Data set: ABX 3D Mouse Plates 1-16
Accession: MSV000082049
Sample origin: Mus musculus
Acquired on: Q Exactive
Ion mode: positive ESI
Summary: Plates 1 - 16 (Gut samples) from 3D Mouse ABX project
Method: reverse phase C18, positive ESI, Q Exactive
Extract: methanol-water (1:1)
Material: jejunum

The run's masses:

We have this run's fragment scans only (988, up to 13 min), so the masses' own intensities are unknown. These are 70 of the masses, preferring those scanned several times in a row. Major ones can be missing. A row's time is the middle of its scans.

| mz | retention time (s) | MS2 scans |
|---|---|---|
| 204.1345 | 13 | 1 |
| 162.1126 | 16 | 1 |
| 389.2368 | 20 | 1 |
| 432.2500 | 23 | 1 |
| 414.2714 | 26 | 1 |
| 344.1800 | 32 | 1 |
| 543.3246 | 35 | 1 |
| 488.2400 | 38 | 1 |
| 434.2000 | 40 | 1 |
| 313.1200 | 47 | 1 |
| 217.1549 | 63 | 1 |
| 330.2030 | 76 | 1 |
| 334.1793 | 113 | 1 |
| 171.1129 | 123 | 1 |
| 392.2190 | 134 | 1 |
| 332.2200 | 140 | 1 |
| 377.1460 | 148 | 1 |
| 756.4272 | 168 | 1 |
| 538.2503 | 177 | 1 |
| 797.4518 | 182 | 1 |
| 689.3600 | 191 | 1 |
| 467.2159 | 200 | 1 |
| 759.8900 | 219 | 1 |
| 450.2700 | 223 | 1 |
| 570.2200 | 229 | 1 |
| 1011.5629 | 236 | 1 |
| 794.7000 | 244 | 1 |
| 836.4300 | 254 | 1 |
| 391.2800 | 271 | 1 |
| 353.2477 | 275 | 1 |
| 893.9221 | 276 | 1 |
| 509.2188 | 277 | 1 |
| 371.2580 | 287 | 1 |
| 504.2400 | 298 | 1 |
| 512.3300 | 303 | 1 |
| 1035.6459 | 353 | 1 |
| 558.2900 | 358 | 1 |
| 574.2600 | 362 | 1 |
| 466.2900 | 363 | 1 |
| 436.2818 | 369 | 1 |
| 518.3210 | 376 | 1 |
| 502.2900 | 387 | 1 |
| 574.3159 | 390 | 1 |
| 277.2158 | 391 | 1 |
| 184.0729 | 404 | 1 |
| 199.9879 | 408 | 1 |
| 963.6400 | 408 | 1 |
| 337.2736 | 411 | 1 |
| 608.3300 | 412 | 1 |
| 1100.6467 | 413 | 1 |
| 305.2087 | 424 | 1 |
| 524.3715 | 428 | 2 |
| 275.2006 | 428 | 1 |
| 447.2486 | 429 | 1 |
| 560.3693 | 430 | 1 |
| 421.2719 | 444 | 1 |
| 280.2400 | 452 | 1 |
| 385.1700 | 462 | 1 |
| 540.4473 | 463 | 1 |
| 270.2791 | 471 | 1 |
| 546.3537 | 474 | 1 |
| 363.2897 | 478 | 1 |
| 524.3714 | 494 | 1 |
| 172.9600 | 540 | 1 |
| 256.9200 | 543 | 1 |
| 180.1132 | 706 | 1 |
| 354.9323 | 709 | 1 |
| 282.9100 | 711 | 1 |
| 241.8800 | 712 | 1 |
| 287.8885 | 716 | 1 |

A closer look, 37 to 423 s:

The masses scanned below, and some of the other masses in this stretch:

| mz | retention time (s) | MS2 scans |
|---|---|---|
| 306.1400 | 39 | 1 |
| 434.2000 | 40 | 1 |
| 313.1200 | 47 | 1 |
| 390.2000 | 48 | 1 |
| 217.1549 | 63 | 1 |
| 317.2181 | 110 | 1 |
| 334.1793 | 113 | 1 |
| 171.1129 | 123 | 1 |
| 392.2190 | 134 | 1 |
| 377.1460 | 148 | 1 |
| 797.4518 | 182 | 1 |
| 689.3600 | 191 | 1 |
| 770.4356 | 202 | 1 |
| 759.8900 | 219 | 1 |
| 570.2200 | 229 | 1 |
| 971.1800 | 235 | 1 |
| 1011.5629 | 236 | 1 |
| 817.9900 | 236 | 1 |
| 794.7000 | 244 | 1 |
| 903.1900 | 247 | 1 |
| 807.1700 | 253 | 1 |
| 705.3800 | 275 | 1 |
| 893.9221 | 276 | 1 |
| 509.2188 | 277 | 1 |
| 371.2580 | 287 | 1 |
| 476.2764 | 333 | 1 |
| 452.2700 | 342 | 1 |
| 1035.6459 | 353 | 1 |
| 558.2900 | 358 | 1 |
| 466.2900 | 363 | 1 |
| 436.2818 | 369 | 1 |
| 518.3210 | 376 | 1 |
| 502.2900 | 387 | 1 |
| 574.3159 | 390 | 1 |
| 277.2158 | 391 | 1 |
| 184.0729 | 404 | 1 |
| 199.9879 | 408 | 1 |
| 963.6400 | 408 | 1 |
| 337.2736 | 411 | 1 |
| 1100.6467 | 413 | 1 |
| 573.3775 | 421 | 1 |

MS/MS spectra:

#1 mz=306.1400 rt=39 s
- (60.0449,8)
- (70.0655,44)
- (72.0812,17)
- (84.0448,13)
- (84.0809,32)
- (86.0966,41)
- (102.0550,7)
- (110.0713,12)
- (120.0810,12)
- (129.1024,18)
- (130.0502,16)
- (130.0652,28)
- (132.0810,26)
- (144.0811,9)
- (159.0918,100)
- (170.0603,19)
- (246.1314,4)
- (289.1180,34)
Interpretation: Small ions: 159.0918 C10H11N2+, 110.0713 C5H8N3+, 102.0550 C4H8NO2+, 86.0966 C5H12N+, 84.0809 C5H10N+, 84.0448 C4H6NO+, 72.0812 C4H10N+, 70.0655 C4H8N+, 60.0449 C2H6NO+.

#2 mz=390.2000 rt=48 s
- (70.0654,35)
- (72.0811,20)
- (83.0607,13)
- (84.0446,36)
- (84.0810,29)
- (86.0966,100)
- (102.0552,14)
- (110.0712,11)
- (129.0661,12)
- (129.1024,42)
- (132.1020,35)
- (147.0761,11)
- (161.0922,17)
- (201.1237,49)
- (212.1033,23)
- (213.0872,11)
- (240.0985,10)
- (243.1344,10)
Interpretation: Candidate ion formulas, none certain: C18H29N3NaO5+, score 0.08. Small ions: 161.0922 C6H13N2O3+, 147.0761 C5H11N2O3+, 132.1020 C6H14NO2+, 129.1024 C6H13N2O+, 129.0661 C5H9N2O2+, 110.0712 C5H8N3+, 102.0552 C4H8NO2+, 86.0966 C5H12N+, 84.0810 C5H10N+, 84.0446 C4H6NO+, 83.0607 C4H7N2+, 72.0811 C4H10N+, 70.0654 C4H8N+.

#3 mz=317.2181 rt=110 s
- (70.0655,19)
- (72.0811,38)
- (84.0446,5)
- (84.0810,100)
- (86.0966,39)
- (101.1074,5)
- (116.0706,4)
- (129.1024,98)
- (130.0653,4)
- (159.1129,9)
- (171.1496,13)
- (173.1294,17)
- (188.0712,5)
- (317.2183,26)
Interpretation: C14H29N4O4+; most likely C14H28N4O4 as [M+H]+. No structure assigned. Estimated probability 0.92. Class: Polypeptides.
Ranked candidates for C14H28N4O4 [M+H]+: 15% leucylglycyllysine, CC(C)CC(N)C(=O)NCC(=O)NC(CCCCN)C(=O)O; 6% isoleucylglycyllysine, CCC(C)C(N)C(=O)NCC(=O)NC(CCCCN)C(=O)O; 79% none of these
Peaks: 317.2183 precursor; 173.1294 C8H17N2O2+; 171.1496 C9H19N2O+; 159.1129 C7H15N2O2+; 130.0653 C9H8N+; 129.1024 C6H13N2O+; 116.0706 C5H10NO2+; 101.1074 C5H13N2+; 86.0966 C5H12N+; 84.0810 C5H10N+; 84.0446 C4H6NO+; 72.0811 C4H10N+; 70.0655 C4H8N+

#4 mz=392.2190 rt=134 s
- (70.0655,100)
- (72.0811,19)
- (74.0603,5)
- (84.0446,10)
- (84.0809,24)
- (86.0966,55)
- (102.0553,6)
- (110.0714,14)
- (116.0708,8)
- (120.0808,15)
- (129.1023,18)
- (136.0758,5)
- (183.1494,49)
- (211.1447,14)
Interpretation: C20H30N3O5+; most likely C20H29N3O5 as [M+H]+. No structure assigned. Estimated probability 0.80.
Peaks: 211.1447 C11H19N2O2+; 183.1494 C10H19N2O+; 136.0758 C8H10NO+; 129.1023 C6H13N2O+; 120.0808 C8H10N+; 116.0708 C5H10NO2+; 110.0714 C5H8N3+; 102.0553 C4H8NO2+; 86.0966 C5H12N+; 84.0809 C5H10N+; 84.0446 C4H6NO+; 74.0603 C3H8NO+; 72.0811 C4H10N+; 70.0655 C4H8N+

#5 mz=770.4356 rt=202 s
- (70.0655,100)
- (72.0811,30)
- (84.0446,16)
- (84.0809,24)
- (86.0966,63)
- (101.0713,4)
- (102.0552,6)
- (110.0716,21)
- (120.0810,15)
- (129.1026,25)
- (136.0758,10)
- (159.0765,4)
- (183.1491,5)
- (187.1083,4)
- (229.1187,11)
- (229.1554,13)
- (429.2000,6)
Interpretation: Small ions: 136.0758 C8H10NO+, 129.1026 C6H13N2O+, 120.0810 C8H10N+, 110.0716 C5H8N3+, 102.0552 C4H8NO2+, 86.0966 C5H12N+, 84.0809 C5H10N+, 84.0446 C4H6NO+, 72.0811 C4H10N+, 70.0655 C4H8N+.

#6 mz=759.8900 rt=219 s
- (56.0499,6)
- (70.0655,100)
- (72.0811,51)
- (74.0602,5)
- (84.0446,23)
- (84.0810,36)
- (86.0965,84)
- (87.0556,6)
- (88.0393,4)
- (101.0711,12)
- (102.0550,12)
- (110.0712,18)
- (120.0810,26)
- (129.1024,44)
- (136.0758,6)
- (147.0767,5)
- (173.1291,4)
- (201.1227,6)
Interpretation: Small ions: 136.0758 C8H10NO+, 129.1024 C6H13N2O+, 120.0810 C8H10N+, 110.0712 C5H8N3+, 102.0550 C4H8NO2+, 101.0711 C4H9N2O+, 87.0556 C3H7N2O+, 86.0965 C5H12N+, 84.0810 C5H10N+, 84.0446 C4H6NO+, 72.0811 C4H10N+, 70.0655 C4H8N+, 56.0499 C3H6N+.

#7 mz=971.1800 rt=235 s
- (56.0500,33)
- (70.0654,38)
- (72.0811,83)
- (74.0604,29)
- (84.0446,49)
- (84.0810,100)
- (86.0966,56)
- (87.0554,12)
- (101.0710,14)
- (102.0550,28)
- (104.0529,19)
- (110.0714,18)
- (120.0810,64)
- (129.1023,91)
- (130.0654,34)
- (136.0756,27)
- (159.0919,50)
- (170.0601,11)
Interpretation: Small ions: 159.0919 C10H11N2+, 136.0756 C8H10NO+, 130.0654 C9H8N+, 129.1023 C6H13N2O+, 120.0810 C8H10N+, 110.0714 C5H8N3+, 102.0550 C4H8NO2+, 101.0710 C4H9N2O+, 87.0554 C3H7N2O+, 86.0966 C5H12N+, 84.0810 C5H10N+, 84.0446 C4H6NO+, 74.0604 C3H8NO+, 72.0811 C4H10N+, 70.0654 C4H8N+, 56.0500 C3H6N+.

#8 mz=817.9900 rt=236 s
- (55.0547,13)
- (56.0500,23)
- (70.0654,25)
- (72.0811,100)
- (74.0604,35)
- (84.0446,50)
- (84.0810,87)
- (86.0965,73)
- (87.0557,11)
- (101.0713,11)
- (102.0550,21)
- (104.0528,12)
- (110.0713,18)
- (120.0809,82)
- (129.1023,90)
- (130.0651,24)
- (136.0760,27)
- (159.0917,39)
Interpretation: Small ions: 159.0917 C10H11N2+, 136.0760 C8H10NO+, 130.0651 C9H8N+, 129.1023 C6H13N2O+, 120.0809 C8H10N+, 110.0713 C5H8N3+, 102.0550 C4H8NO2+, 101.0713 C4H9N2O+, 87.0557 C3H7N2O+, 86.0965 C5H12N+, 84.0810 C5H10N+, 84.0446 C4H6NO+, 74.0604 C3H8NO+, 72.0811 C4H10N+, 70.0654 C4H8N+, 56.0500 C3H6N+, 55.0547 C4H7+.

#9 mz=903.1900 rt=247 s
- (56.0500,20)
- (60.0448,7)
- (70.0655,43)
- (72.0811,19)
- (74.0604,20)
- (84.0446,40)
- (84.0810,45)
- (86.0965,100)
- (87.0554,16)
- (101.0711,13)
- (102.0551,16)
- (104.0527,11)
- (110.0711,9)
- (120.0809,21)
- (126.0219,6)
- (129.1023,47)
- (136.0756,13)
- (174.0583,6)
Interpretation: Small ions: 136.0756 C8H10NO+, 129.1023 C6H13N2O+, 120.0809 C8H10N+, 110.0711 C5H8N3+, 102.0551 C4H8NO2+, 101.0711 C4H9N2O+, 87.0554 C3H7N2O+, 86.0965 C5H12N+, 84.0810 C5H10N+, 84.0446 C4H6NO+, 74.0604 C3H8NO+, 72.0811 C4H10N+, 70.0655 C4H8N+, 60.0448 C2H6NO+, 56.0500 C3H6N+.

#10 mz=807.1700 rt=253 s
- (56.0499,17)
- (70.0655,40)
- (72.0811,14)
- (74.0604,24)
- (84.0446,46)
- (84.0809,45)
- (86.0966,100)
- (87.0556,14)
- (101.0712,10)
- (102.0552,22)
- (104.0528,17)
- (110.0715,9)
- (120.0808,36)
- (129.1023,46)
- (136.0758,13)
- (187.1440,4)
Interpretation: Small ions: 136.0758 C8H10NO+, 129.1023 C6H13N2O+, 120.0808 C8H10N+, 110.0715 C5H8N3+, 102.0552 C4H8NO2+, 101.0712 C4H9N2O+, 87.0556 C3H7N2O+, 86.0966 C5H12N+, 84.0809 C5H10N+, 84.0446 C4H6NO+, 74.0604 C3H8NO+, 72.0811 C4H10N+, 70.0655 C4H8N+, 56.0499 C3H6N+.

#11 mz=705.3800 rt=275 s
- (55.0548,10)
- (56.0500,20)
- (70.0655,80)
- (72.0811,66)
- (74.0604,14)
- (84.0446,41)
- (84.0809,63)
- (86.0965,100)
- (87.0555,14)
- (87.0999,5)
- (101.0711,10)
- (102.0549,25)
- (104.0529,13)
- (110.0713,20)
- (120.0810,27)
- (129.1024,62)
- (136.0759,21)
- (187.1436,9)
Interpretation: Small ions: 136.0759 C8H10NO+, 129.1024 C6H13N2O+, 120.0810 C8H10N+, 110.0713 C5H8N3+, 102.0549 C4H8NO2+, 101.0711 C4H9N2O+, 87.0555 C3H7N2O+, 86.0965 C5H12N+, 84.0809 C5H10N+, 84.0446 C4H6NO+, 74.0604 C3H8NO+, 72.0811 C4H10N+, 70.0655 C4H8N+, 56.0500 C3H6N+, 55.0548 C4H7+.

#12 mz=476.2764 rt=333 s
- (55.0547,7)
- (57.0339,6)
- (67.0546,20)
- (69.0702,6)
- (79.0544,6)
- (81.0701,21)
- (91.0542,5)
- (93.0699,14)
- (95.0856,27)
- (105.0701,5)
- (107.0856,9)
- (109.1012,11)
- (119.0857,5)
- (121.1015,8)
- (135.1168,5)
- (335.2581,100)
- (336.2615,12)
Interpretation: Lipid: LPE 18:3 (C23H42NO7P, [M+H]+).
Peaks: 335.2581 C21H35O3+; 135.1168 C10H15+; 121.1015 C9H13+; 119.0857 C9H11+; 109.1012 C8H13+; 107.0856 C8H11+; 105.0701 C8H9+; 95.0856 C7H11+; 93.0699 C7H9+; 91.0542 C7H7+; 81.0701 C6H9+; 79.0544 C6H7+; 69.0702 C5H9+; 67.0546 C5H7+; 57.0339 C3H5O+; 55.0547 C4H7+

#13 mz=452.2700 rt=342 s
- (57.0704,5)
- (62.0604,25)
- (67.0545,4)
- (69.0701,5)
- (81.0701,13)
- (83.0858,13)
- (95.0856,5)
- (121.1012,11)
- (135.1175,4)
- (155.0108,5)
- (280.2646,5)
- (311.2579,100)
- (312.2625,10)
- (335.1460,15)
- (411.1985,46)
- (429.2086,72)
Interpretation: Small ions: 121.1012 C9H13+, 95.0856 C7H11+, 83.0858 C6H11+, 81.0701 C6H9+, 69.0701 C5H9+, 62.0604 C2H8NO+.

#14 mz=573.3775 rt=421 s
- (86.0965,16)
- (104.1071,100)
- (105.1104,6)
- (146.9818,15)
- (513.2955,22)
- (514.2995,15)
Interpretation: Small ions: 104.1071 C5H14NO+, 86.0965 C5H12N+.

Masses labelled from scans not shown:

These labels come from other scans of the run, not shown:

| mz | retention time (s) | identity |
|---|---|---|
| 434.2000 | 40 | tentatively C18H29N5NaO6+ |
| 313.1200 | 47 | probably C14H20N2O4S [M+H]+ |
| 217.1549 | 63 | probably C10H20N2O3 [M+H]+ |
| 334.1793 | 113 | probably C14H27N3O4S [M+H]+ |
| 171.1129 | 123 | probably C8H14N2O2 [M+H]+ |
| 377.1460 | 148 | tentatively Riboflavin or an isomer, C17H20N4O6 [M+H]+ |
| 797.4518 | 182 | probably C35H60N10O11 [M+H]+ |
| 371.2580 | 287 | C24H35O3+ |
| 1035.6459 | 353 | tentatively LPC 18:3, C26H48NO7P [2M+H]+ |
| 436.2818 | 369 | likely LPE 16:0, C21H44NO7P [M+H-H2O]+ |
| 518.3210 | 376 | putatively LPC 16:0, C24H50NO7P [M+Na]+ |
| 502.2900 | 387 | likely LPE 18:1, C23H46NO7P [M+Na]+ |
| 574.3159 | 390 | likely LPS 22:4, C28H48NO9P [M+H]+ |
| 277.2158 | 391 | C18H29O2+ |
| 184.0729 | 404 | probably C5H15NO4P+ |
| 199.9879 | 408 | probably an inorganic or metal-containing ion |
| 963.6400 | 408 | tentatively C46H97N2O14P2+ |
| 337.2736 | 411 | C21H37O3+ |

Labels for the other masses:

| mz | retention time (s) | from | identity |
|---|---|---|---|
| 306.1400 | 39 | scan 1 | unlabelled |
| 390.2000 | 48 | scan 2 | unlabelled |
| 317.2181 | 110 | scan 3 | probably C14H28N4O4 [M+H]+ |
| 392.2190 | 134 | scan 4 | probably C20H29N3O5 [M+H]+ |
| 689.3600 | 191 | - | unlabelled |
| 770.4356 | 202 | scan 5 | unlabelled |
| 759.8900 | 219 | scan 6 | unlabelled |
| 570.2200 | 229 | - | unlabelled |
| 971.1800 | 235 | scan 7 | unlabelled |
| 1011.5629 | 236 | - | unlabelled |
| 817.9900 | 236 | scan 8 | unlabelled |
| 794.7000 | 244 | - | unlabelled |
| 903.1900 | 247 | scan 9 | unlabelled |
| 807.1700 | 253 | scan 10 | unlabelled |
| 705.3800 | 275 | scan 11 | unlabelled |
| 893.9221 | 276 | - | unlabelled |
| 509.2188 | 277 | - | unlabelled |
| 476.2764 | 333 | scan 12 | LPE 18:3, C23H42NO7P [M+H]+ |
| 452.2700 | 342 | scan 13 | unlabelled |
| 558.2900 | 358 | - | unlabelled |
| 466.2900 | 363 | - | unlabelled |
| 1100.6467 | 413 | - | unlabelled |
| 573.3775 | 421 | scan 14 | unlabelled |